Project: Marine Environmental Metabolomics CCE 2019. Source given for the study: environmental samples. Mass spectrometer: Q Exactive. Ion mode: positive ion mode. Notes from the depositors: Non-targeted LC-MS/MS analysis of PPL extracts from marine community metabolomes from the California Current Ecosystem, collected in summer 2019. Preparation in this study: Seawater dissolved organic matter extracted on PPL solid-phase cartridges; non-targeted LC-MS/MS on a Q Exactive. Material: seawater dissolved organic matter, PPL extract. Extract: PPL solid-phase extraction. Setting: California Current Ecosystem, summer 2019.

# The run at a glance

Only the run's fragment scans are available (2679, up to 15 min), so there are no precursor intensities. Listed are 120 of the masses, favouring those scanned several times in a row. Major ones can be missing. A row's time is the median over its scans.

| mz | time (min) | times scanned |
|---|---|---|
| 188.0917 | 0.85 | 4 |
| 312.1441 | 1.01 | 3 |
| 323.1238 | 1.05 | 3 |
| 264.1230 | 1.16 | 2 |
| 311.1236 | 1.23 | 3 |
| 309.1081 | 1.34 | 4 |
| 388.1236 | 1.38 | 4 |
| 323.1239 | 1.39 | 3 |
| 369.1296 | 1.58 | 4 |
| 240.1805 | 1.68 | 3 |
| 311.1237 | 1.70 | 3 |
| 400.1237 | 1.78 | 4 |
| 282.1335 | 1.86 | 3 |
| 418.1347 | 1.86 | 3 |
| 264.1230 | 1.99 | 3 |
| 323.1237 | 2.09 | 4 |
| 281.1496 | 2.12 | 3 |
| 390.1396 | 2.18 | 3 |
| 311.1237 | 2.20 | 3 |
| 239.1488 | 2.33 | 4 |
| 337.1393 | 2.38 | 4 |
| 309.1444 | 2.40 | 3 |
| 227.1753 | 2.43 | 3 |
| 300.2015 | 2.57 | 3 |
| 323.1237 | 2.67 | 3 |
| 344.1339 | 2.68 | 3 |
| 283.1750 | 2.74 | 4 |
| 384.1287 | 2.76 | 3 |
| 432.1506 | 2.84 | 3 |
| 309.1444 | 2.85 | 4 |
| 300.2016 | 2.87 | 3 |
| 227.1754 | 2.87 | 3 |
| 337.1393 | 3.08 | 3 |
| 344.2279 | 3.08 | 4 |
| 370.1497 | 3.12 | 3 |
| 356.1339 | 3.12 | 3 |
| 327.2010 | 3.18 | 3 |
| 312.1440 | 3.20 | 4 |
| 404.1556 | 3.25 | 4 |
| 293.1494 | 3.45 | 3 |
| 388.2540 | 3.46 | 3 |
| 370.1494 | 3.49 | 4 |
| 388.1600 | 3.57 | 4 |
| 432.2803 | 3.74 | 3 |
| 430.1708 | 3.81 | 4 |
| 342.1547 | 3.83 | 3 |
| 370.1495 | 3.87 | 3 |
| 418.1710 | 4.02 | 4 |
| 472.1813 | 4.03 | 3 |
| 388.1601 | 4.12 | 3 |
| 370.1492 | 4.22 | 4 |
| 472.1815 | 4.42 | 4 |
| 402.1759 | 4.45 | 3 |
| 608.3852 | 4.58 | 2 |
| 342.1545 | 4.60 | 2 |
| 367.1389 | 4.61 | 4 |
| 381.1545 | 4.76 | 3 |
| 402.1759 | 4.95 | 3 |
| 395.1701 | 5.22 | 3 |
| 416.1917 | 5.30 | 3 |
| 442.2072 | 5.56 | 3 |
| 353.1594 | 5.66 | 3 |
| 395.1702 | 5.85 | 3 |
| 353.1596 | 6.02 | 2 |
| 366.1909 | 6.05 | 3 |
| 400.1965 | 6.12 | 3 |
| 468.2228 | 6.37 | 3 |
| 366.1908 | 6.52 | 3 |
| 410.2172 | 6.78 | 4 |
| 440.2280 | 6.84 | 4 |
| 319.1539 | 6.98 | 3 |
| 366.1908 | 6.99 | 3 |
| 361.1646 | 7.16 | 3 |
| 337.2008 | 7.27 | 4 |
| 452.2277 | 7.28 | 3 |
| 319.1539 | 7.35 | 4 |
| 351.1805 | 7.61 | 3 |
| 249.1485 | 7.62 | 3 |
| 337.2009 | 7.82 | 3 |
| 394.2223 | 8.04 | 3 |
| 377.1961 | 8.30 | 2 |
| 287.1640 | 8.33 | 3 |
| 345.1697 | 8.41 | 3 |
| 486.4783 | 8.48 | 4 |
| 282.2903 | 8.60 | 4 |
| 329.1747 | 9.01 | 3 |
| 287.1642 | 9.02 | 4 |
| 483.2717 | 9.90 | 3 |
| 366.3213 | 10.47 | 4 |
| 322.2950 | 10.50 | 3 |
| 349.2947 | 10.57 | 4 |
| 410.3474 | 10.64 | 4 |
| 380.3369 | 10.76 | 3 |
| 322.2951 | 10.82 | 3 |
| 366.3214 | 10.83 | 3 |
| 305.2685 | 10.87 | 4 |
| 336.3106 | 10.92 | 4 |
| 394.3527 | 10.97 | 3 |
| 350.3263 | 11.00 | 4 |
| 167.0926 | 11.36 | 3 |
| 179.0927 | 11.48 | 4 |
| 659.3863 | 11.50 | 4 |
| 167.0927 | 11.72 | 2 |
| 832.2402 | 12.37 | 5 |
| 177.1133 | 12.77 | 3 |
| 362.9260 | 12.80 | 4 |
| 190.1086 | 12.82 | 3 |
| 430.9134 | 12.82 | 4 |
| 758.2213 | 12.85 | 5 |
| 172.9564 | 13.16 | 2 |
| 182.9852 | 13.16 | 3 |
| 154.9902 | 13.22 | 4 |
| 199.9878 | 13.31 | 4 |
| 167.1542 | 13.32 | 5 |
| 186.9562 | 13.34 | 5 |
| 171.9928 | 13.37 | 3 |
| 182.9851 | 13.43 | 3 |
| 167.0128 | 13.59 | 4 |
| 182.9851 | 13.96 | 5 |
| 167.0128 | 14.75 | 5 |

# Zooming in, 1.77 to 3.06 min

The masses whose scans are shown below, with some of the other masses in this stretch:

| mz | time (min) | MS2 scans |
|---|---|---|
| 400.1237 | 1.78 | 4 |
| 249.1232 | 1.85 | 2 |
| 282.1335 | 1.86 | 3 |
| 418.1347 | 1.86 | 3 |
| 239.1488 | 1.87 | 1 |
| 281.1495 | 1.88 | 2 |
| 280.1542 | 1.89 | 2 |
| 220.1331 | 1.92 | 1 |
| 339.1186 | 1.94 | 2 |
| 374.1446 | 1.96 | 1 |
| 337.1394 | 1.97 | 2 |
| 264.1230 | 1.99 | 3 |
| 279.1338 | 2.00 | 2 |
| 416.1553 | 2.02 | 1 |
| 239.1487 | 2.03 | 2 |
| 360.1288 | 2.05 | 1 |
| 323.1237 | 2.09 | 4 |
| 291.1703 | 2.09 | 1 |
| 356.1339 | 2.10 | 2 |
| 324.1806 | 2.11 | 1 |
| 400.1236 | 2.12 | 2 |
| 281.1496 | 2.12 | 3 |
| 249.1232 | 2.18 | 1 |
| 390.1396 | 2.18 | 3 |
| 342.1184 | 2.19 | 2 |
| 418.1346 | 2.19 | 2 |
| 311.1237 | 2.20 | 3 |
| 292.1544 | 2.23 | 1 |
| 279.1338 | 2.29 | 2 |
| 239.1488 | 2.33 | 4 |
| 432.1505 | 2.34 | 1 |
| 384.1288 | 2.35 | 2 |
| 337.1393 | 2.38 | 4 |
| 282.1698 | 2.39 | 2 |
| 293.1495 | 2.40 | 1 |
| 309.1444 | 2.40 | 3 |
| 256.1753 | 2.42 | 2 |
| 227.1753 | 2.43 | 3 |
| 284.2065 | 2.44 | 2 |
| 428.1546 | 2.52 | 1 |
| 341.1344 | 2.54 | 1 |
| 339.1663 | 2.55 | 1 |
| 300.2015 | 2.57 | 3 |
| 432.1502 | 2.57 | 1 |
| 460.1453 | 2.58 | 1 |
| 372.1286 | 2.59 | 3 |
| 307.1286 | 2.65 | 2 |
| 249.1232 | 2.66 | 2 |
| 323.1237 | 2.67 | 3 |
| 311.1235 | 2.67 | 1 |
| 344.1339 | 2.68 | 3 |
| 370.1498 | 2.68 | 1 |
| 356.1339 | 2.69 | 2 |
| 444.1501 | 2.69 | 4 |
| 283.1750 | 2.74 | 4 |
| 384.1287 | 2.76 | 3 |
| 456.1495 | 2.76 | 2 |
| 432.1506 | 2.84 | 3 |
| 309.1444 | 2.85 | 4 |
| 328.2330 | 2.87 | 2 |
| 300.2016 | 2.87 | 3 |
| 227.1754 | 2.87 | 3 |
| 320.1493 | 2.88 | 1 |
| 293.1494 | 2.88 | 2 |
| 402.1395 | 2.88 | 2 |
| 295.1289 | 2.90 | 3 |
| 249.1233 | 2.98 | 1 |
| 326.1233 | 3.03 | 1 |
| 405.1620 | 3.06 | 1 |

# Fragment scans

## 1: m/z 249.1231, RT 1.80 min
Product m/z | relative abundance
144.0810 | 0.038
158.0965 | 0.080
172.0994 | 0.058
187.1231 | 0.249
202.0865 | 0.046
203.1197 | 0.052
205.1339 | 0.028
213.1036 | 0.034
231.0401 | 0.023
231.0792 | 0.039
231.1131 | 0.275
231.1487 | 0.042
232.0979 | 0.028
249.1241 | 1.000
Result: The ion is C13H17N2O3+.
Peaks:
- m/z 249.1241 C13H17N2O3+ (precursor)
- m/z 232.0979 C13H14NO3+ (NH3 lost)
- m/z 231.1131 C13H15N2O2+ (H2O lost)
- m/z 213.1036 C13H13N2O+ (2 H2O lost)
- m/z 205.1339 C12H17N2O+ (CO2 lost)
- m/z 202.0865 C12H12NO2+ (CH5NO lost)
- m/z 187.1231 C12H15N2+ (CH2O3 lost)
- m/z 172.0994 C11H12N2+•
- m/z 158.0965 C11H12N+ (C2H5NO3 lost)
- m/z 144.0810 C10H10N+ (C3H7NO3 lost)

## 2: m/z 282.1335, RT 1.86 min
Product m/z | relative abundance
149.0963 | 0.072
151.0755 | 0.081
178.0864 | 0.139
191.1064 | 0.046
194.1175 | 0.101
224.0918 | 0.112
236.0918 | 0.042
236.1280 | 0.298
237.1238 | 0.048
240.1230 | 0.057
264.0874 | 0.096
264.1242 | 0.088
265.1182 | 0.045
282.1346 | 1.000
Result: Likely formula C14H19NO5 ([M+H]+, ion C14H20NO5+). Likely class: Carboxylic acids and derivatives.
Peaks:
- m/z 282.1346 C14H20NO5+ (precursor)
- m/z 264.1242 C14H18NO4+ (H2O lost)
- m/z 240.1230 C12H18NO4+ (C2H2O lost)
- m/z 236.1280 C13H18NO3+ (CH2O2 lost)
- m/z 236.0918 C12H14NO4+ (C2H6O lost)
- m/z 224.0918 C11H14NO4+ (C3H6O lost)
- m/z 194.1175 C11H16NO2+ (C3H4O3 lost)
- m/z 191.1064 C12H15O2+ (C2H5NO3 lost)
- m/z 178.0864 C10H12NO2+ (C4H8O3 lost)
- m/z 151.0755 C9H11O2+ (C5H9NO3 lost)
- m/z 149.0963 C10H13O+ (C4H7NO4 lost)
Chance of each structure for C14H19NO5 [M+H]+:
- 22% CC(=O)C=CC=C(C)C1CNC(C(=O)O)C1CC(=O)O (in silico)
- 78% none of these

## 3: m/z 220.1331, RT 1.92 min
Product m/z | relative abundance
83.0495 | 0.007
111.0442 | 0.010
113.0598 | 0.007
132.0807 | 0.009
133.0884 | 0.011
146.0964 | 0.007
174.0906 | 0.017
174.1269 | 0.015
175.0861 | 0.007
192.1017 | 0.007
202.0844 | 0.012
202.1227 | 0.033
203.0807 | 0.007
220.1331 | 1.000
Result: The ion is C13H18NO2+.
Peaks:
- m/z 220.1331 C13H18NO2+ (precursor)
- m/z 202.1227 C13H16NO+ (H2O lost)
- m/z 192.1017 C11H14NO2+ (C2H4 lost)
- m/z 146.0964 C10H12N+ (C3H6O2 lost)
- m/z 132.0807 C9H10N+ (C4H8O2 lost)
- m/z 113.0598 C6H9O2+ (C7H9N lost)
- m/z 111.0442 C6H7O2+ (C7H11N lost)
- m/z 83.0495 C5H7O+ (C8H11NO lost)

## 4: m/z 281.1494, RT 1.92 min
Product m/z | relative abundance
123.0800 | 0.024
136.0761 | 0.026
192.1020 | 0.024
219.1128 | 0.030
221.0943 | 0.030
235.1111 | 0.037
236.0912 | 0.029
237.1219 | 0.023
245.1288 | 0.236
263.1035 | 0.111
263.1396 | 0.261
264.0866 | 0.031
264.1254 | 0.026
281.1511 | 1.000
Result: The ion is C14H21N2O4+.
Peaks:
- m/z 281.1511 C14H21N2O4+ (precursor)
- m/z 263.1396 C14H19N2O3+ (H2O lost)
- m/z 245.1288 C14H17N2O2+ (2 H2O lost)
- m/z 219.1128 C12H15N2O2+ (C2H6O2 lost)
- m/z 192.1020 C11H14NO2+ (C3H7NO2 lost)
- m/z 136.0761 C8H10NO+ (C6H11NO3 lost)
- m/z 123.0800 C8H11O+ (C6H10N2O3 lost)

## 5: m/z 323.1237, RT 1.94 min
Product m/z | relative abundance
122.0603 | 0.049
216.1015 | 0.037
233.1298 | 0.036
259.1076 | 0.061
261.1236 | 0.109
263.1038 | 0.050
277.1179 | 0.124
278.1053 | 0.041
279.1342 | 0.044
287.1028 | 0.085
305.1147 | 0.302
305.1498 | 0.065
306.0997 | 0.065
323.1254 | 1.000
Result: The ion is C15H19N2O6+.
Peaks:
- m/z 323.1254 C15H19N2O6+ (precursor)
- m/z 305.1147 C15H17N2O5+ (H2O lost)
- m/z 287.1028 C15H15N2O4+ (2 H2O lost)
- m/z 279.1342 C14H19N2O4+ (CO2 lost)
- m/z 263.1038 C13H15N2O4+ (C2H4O2 lost)
- m/z 261.1236 C14H17N2O3+ (CH2O3 lost)
- m/z 259.1076 C14H15N2O3+ (CH2O2 + H2O lost)
- m/z 233.1298 C13H17N2O2+ (C2H2O4 lost)
- m/z 122.0603 C7H8NO+

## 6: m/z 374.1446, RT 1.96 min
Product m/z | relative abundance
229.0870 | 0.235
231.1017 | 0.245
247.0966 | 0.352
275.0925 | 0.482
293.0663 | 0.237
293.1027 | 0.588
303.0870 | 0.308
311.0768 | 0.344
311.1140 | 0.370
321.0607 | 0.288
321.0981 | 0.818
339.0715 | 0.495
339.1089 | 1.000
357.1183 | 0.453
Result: Likely formula C16H20O9 ([M+NH4]+, ion C16H24NO9+).
Peaks:
- m/z 357.1183 C16H21O9+ (NH3 lost)
- m/z 339.1089 C16H19O8+ (H2O + NH3 lost)
- m/z 321.0981 C16H17O7+ (2 H2O + NH3 lost)
- m/z 311.1140 C15H19O7+ (CH5NO2 lost)
- m/z 311.0768 C14H15O8+
- m/z 303.0870 C16H15O6+
- m/z 293.1027 C15H17O6+
- m/z 293.0663 C14H13O7+
- m/z 275.0925 C15H15O5+
- m/z 247.0966 C14H15O4+
- m/z 231.1017 C14H15O3+
- m/z 229.0870 C14H13O3+

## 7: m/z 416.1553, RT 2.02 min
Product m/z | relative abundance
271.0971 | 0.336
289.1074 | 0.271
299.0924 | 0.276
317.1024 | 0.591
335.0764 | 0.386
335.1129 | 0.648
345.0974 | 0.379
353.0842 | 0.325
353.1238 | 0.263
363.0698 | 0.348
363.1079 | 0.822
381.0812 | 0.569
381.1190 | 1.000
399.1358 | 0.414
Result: Likely formula C18H22O10 ([M+NH4]+, ion C18H26NO10+).
Peaks:
- m/z 381.1190 C18H21O9+ (H2O + NH3 lost)
- m/z 363.1079 C18H19O8+ (2 H2O + NH3 lost)
- m/z 353.1238 C17H21O8+ (CH5NO2 lost)
- m/z 345.0974 C18H17O7+
- m/z 335.1129 C17H19O7+
- m/z 335.0764 C16H15O8+
- m/z 317.1024 C17H17O6+
- m/z 299.0924 C17H15O5+
- m/z 289.1074 C16H17O5+
- m/z 271.0971 C16H15O4+

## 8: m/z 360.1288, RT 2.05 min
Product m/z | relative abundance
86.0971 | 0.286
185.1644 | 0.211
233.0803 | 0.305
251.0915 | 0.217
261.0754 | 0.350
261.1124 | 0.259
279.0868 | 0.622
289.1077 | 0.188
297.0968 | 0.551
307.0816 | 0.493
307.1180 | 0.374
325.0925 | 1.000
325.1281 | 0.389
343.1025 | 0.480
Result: The ion is C15H22NO9+.
Peaks:
- m/z 325.0925 C15H17O8+ (H2O + NH3 lost)
- m/z 307.0816 C15H15O7+ (2 H2O + NH3 lost)
- m/z 279.0868 C14H15O6+
- m/z 251.0915 C13H15O5+ (C2H7NO4 lost)

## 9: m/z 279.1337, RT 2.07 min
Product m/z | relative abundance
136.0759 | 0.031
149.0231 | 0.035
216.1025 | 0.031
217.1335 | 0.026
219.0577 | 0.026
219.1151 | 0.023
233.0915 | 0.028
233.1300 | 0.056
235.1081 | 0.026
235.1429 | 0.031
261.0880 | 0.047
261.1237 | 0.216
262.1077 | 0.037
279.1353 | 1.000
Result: The ion is C14H19N2O4+.
Peaks:
- m/z 279.1353 C14H19N2O4+ (precursor)
- m/z 262.1077 C14H16NO4+ (NH3 lost)
- m/z 261.1237 C14H17N2O3+ (H2O lost)
- m/z 235.1081 C12H15N2O3+ (C2H4O lost)
- m/z 233.1300 C13H17N2O2+ (CH2O2 lost)
- m/z 217.1335 C13H17N2O+ (CH2O3 lost)
- m/z 216.1025 C13H14NO2+ (CH5NO2 lost)
- m/z 149.0231 C8H5O3+ (C6H14N2O lost)
- m/z 136.0759 C8H10NO+ (C6H9NO3 lost)

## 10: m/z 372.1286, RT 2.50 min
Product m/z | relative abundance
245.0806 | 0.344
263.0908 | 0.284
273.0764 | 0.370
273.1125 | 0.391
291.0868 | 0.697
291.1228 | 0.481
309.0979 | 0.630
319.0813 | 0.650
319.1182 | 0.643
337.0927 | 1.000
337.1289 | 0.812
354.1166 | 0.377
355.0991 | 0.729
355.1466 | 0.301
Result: The ion is C16H22NO9+.

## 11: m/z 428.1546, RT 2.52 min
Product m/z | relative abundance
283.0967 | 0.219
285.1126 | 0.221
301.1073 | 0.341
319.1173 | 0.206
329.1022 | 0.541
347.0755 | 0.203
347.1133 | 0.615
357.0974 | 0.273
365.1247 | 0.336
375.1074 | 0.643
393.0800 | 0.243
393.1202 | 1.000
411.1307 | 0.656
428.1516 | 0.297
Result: Likely formula C19H22O10 ([M+NH4]+, ion C19H26NO10+).
Peaks:
- m/z 428.1516 C19H26NO10+ (precursor)
- m/z 411.1307 C19H23O10+ (NH3 lost)
- m/z 393.1202 C19H21O9+ (H2O + NH3 lost)
- m/z 365.1247 C18H21O8+ (CH5NO2 lost)
- m/z 357.0974 C19H17O7+
- m/z 347.1133 C18H19O7+
- m/z 329.1022 C18H17O6+
- m/z 301.1073 C17H17O5+
- m/z 285.1126 C17H17O4+
- m/z 283.0967 C17H15O4+

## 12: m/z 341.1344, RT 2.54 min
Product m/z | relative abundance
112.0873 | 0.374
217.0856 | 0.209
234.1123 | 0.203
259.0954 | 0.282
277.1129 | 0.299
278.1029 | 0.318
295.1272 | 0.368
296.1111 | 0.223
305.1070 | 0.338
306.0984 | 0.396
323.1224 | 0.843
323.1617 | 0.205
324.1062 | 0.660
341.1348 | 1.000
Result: The ion is C15H21N2O7+. Another ion of the same compound would help confirm this.

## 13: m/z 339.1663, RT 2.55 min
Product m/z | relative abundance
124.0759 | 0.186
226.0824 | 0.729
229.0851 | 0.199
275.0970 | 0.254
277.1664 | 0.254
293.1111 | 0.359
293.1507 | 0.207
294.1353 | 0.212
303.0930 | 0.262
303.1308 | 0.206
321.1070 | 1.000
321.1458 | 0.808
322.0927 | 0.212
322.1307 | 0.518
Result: By mass alone: 124.0759 C7H10NO+.

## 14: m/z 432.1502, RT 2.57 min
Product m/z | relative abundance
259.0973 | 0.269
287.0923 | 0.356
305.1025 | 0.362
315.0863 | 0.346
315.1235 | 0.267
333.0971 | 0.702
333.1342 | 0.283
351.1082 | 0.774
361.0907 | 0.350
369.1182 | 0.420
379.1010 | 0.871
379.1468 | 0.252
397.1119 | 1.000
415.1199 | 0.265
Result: Likely formula C18H22O11 ([M+NH4]+, ion C18H26NO11+).

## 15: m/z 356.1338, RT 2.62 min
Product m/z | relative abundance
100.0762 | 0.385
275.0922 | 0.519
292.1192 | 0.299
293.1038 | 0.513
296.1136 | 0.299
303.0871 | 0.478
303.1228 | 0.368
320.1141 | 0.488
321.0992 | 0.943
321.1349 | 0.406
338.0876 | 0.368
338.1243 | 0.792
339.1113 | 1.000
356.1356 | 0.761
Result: The ion is C16H22NO8+.
Peaks:
- m/z 356.1356 C16H22NO8+ (precursor)
- m/z 338.1243 C16H20NO7+ (H2O lost)
- m/z 320.1141 C16H18NO6+ (2 H2O lost)
- m/z 303.0871 C16H15O6+ (2 H2O + NH3 lost)
- m/z 296.1136 C14H18NO6+ (C2H4O2 lost)
- m/z 293.1038 C15H17O6+ (CH5NO2 lost)
- m/z 292.1192 C15H18NO5+ (CH2O2 + H2O lost)
- m/z 275.0922 C15H15O5+
- m/z 100.0762 C5H10NO+

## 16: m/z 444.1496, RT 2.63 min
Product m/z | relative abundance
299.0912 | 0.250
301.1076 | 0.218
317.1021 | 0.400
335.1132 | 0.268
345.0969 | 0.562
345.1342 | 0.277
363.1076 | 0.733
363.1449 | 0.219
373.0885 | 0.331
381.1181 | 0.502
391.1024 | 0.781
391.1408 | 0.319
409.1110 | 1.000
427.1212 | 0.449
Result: Likely formula C19H22O11 ([M+NH4]+, ion C19H26NO11+).

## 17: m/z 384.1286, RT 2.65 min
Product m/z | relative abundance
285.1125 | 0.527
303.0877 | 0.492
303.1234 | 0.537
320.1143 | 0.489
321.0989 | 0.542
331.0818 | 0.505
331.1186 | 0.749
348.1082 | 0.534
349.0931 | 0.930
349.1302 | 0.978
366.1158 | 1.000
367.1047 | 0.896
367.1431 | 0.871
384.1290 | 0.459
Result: Tentative composition C17H22NO9+.
Peaks:
- m/z 384.1290 C17H22NO9+ (precursor)
- m/z 367.1047 C17H19O9+ (NH3 lost)
- m/z 349.0931 C17H17O8+ (H2O + NH3 lost)
- m/z 348.1082 C17H18NO7+ (2 H2O lost)
- m/z 331.0818 C17H15O7+ (2 H2O + NH3 lost)
- m/z 321.0989 C16H17O7+ (CH5NO2 lost)
- m/z 320.1143 C16H18NO6+ (CH2O2 + H2O lost)
- m/z 303.0877 C16H15O6+

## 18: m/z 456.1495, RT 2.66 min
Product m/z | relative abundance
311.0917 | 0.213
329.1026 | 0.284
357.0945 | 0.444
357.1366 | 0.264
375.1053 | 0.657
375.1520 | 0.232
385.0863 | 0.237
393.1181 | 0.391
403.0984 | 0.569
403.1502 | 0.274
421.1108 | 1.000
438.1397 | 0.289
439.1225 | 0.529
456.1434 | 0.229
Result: Tentative composition C20H26NO11+.

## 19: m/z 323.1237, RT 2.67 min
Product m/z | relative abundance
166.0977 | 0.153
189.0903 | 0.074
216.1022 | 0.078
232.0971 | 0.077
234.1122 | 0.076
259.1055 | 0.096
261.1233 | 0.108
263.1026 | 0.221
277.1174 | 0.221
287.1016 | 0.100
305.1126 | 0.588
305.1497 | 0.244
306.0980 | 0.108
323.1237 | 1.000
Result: The ion is C15H19N2O6+.

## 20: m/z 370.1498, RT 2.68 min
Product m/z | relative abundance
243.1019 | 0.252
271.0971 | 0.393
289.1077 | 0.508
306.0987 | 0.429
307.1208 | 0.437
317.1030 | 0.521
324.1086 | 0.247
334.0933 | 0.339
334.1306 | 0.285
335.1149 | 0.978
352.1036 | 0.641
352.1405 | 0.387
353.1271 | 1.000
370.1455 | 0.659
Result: Precursor loses H2O to 352.1405, H2O + NH3 to 335.1149, 2 H2O to 334.1306, C2H6O to 324.1086.

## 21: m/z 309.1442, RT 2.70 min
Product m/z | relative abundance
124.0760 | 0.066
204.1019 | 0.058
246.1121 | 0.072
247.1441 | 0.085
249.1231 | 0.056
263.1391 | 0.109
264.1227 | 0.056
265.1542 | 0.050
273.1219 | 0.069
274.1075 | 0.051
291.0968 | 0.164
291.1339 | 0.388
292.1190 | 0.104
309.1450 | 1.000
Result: The ion is C15H21N2O5+.

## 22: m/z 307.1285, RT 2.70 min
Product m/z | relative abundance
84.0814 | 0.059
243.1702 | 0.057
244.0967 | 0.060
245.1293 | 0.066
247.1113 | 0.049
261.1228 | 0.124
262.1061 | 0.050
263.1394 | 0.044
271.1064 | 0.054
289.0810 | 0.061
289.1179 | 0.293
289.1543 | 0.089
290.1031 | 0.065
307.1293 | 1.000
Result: The ion is C15H19N2O5+. A better scan would help confirm this.

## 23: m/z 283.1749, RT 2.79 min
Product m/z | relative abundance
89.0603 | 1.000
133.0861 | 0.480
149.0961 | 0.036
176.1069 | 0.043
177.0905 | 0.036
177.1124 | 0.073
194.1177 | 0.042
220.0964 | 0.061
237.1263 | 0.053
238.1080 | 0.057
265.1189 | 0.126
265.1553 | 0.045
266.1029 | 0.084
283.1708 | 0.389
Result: Likely Hexaethylene glycol, OCCOCCOCCOCCOCCOCCO (C12H26O7, [M+H]+). Likely class: Organooxygen compounds.
Peaks:
- m/z 177.1124 C8H17O4+ (*CCOCCOCCOCCO)
- m/z 133.0861 C6H13O3+ (*CCOCCOCCO)
- m/z 89.0603 C4H9O2+ (*CCOCCO)
Chance of each structure for C12H26O7 [M+H]+:
- 81% Hexaethylene glycol, OCCOCCOCCOCCOCCOCCO
- 19% none of these

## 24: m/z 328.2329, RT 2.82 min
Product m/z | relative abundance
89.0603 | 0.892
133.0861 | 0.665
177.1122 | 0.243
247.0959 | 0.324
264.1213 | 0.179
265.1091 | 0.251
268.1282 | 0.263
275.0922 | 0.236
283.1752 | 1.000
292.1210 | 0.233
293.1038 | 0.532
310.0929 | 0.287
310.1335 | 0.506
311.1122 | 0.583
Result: Likely formula C14H30O7 ([M+NH4]+, ion C14H34NO7+). Some main peaks are unassigned, so the spectrum may be mixed.

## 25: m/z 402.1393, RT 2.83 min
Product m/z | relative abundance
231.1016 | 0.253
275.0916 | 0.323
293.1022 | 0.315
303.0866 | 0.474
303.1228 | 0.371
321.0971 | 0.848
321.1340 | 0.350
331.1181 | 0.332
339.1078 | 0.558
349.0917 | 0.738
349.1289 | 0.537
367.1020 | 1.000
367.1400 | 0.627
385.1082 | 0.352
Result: Likely formula C17H20O10 ([M+NH4]+, ion C17H24NO10+).
Peaks:
- m/z 339.1078 C16H19O8+ (CH5NO2 lost)
- m/z 321.0971 C16H17O7+
- m/z 303.0866 C16H15O6+
- m/z 293.1022 C15H17O6+ (C2H7NO4 lost)
- m/z 275.0916 C15H15O5+
- m/z 231.1016 C14H15O3+ (C3H9NO7 lost)

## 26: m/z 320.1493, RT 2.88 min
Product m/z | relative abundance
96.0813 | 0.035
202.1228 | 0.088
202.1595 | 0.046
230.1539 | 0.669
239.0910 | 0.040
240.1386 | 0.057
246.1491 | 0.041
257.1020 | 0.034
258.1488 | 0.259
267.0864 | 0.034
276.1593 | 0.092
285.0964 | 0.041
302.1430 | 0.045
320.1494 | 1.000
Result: Likely formula C17H21NO5 ([M+H]+, ion C17H22NO5+).
Peaks:
- m/z 320.1494 C17H22NO5+ (precursor)
- m/z 258.1488 C16H20NO2+ (CH2O3 lost)
- m/z 246.1491 C15H20NO2+ (C2H2O3 lost)
- m/z 240.1386 C16H18NO+ (CH4O4 lost)
- m/z 230.1539 C15H20NO+ (C2H2O4 lost)
- m/z 202.1595 C14H20N+ (C3H2O5 lost)
- m/z 202.1228 C13H16NO+ (C4H6O4 lost)
- m/z 96.0813 C6H10N+

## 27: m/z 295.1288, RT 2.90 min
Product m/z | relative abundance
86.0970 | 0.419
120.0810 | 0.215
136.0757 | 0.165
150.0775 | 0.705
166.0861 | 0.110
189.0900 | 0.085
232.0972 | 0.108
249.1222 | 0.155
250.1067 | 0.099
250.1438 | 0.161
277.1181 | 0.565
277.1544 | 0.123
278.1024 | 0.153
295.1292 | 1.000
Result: [M+H]+ of C14H18N2O5; a weak lead is NC(=O)CCC(NC(Cc1ccccc1)C(=O)O)C(=O)O or something close to it.
Peaks:
- m/z 295.1292 C14H19N2O5+ (precursor)
- m/z 278.1024 C14H16NO5+ (NH3 lost)
- m/z 232.0972 C13H14NO3+ (CH5NO2 lost)
- m/z 166.0861 C9H12NO2+ (C5H7NO3 lost)
- m/z 150.0775 C5H12NO4+ (C9H7NO lost)
- m/z 136.0757 C8H10NO+ (C6H9NO4 lost)
- m/z 120.0810 C8H10N+ (C6H9NO5 lost)
- m/z 86.0970 C5H12N+
Chance of each structure for C14H18N2O5 [M+H]+:
- 26% NC(=O)CCC(NC(Cc1ccccc1)C(=O)O)C(=O)O
- 5% Glutamylphenylalanine, NC(CCC(=O)NC(Cc1ccccc1)C(=O)O)C(=O)O
- 69% none of these

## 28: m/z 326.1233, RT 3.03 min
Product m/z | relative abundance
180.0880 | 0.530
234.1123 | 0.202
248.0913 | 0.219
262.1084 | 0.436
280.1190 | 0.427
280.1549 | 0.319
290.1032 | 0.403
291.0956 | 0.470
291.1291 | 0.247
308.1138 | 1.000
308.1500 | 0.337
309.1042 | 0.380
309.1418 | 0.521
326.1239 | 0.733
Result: Likely formula C15H19NO7 ([M+H]+, ion C15H20NO7+).
Peaks:
- m/z 326.1239 C15H20NO7+ (precursor)
- m/z 308.1138 C15H18NO6+ (H2O lost)
- m/z 290.1032 C15H16NO5+ (2 H2O lost)
- m/z 280.1190 C14H18NO5+ (CH2O2 lost)
- m/z 262.1084 C14H16NO4+ (CH2O2 + H2O lost)
- m/z 234.1123 C13H16NO3+ (C2H4O4 lost)
- m/z 180.0880 C6H14NO5+ (C9H6O2 lost)
Chance of each structure for C15H19NO7 [M+H]+:
- 10% O=C(O)CCCC(NC(Cc1ccc(O)cc1)C(=O)O)C(=O)O
- 90% none of these

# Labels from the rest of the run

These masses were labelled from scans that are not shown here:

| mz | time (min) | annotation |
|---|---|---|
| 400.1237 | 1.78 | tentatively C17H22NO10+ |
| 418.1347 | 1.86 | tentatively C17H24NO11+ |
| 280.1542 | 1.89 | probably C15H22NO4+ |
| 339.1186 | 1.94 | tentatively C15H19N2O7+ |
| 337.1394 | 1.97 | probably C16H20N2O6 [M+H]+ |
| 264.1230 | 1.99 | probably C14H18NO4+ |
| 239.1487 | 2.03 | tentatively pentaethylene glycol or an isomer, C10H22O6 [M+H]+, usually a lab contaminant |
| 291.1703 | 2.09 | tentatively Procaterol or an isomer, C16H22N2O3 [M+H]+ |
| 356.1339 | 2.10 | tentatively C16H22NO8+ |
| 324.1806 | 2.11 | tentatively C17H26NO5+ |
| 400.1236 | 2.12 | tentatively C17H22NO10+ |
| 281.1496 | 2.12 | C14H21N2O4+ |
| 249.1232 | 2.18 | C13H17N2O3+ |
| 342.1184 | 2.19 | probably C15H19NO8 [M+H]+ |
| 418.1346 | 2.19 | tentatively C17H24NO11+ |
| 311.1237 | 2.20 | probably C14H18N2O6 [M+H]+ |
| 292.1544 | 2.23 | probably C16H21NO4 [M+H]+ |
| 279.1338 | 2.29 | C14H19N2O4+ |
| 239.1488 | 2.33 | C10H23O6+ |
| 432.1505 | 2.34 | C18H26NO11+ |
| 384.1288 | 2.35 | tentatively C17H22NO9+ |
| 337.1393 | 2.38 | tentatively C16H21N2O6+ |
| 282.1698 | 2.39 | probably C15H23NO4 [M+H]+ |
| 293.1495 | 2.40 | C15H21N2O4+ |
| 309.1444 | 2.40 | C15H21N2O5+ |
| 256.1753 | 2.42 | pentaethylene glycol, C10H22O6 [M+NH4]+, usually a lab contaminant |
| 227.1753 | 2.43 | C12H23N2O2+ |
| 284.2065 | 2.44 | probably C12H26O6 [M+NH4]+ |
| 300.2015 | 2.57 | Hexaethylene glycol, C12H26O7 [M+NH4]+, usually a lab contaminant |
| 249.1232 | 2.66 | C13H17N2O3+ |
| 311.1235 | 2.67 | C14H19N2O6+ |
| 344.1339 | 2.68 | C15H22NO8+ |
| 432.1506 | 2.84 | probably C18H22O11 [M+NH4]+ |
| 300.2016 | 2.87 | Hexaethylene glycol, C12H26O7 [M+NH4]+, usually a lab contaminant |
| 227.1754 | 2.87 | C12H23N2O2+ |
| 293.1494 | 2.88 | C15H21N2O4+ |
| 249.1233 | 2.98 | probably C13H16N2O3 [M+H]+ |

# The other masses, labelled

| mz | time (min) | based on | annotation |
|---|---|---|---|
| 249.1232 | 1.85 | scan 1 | C13H17N2O3+ |
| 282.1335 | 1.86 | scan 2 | probably C14H19NO5 [M+H]+ |
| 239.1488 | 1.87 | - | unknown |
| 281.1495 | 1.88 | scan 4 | C14H21N2O4+ |
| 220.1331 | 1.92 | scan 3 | C13H18NO2+ |
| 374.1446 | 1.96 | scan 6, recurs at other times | probably C16H20O9 [M+NH4]+ (perhaps background, or a peak's tail) |
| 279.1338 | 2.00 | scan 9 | C14H19N2O4+ |
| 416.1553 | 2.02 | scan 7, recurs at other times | probably C18H22O10 [M+NH4]+ (perhaps background, or a peak's tail) |
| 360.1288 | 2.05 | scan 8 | C15H22NO9+ |
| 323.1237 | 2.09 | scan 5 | C15H19N2O6+ |
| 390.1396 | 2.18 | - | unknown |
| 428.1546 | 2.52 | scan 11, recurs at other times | probably C19H22O10 [M+NH4]+ (perhaps background, or a peak's tail) |
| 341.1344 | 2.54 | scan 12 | probably C15H21N2O7+ |
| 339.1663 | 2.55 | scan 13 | unknown |
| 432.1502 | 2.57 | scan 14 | probably C18H22O11 [M+NH4]+ |
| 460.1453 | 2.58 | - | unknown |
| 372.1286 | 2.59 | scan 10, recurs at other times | probably C16H22NO9+ (perhaps background, or a peak's tail) |
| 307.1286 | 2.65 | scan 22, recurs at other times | probably C15H19N2O5+ (perhaps background, or a peak's tail) |
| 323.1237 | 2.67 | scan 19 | probably C15H19N2O6+ |
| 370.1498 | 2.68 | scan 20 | unknown |
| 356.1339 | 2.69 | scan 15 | C16H22NO8+ |
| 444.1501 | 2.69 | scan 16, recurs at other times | probably C19H22O11 [M+NH4]+ (perhaps background, or a peak's tail) |
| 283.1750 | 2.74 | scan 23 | likely Hexaethylene glycol, C12H26O7 [M+H]+, usually a lab contaminant |
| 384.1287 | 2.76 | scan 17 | tentatively C17H22NO9+ |
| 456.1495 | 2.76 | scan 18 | tentatively C20H26NO11+ |
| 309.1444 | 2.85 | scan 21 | probably C15H21N2O5+ |
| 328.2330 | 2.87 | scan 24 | probably C14H30O7 [M+NH4]+ (the spectrum may be mixed) |
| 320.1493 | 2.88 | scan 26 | probably C17H21NO5 [M+H]+ |
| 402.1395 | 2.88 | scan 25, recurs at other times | probably C17H20O10 [M+NH4]+ (perhaps background, or a peak's tail) |
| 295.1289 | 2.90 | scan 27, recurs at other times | tentatively NC(=O)CCC(NC(Cc1ccccc1)C(=O)O)C(=O)O or an isomer, C14H18N2O5 [M+H]+ (perhaps background, or a peak's tail) |
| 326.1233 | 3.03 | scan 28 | probably C15H19NO7 [M+H]+ |
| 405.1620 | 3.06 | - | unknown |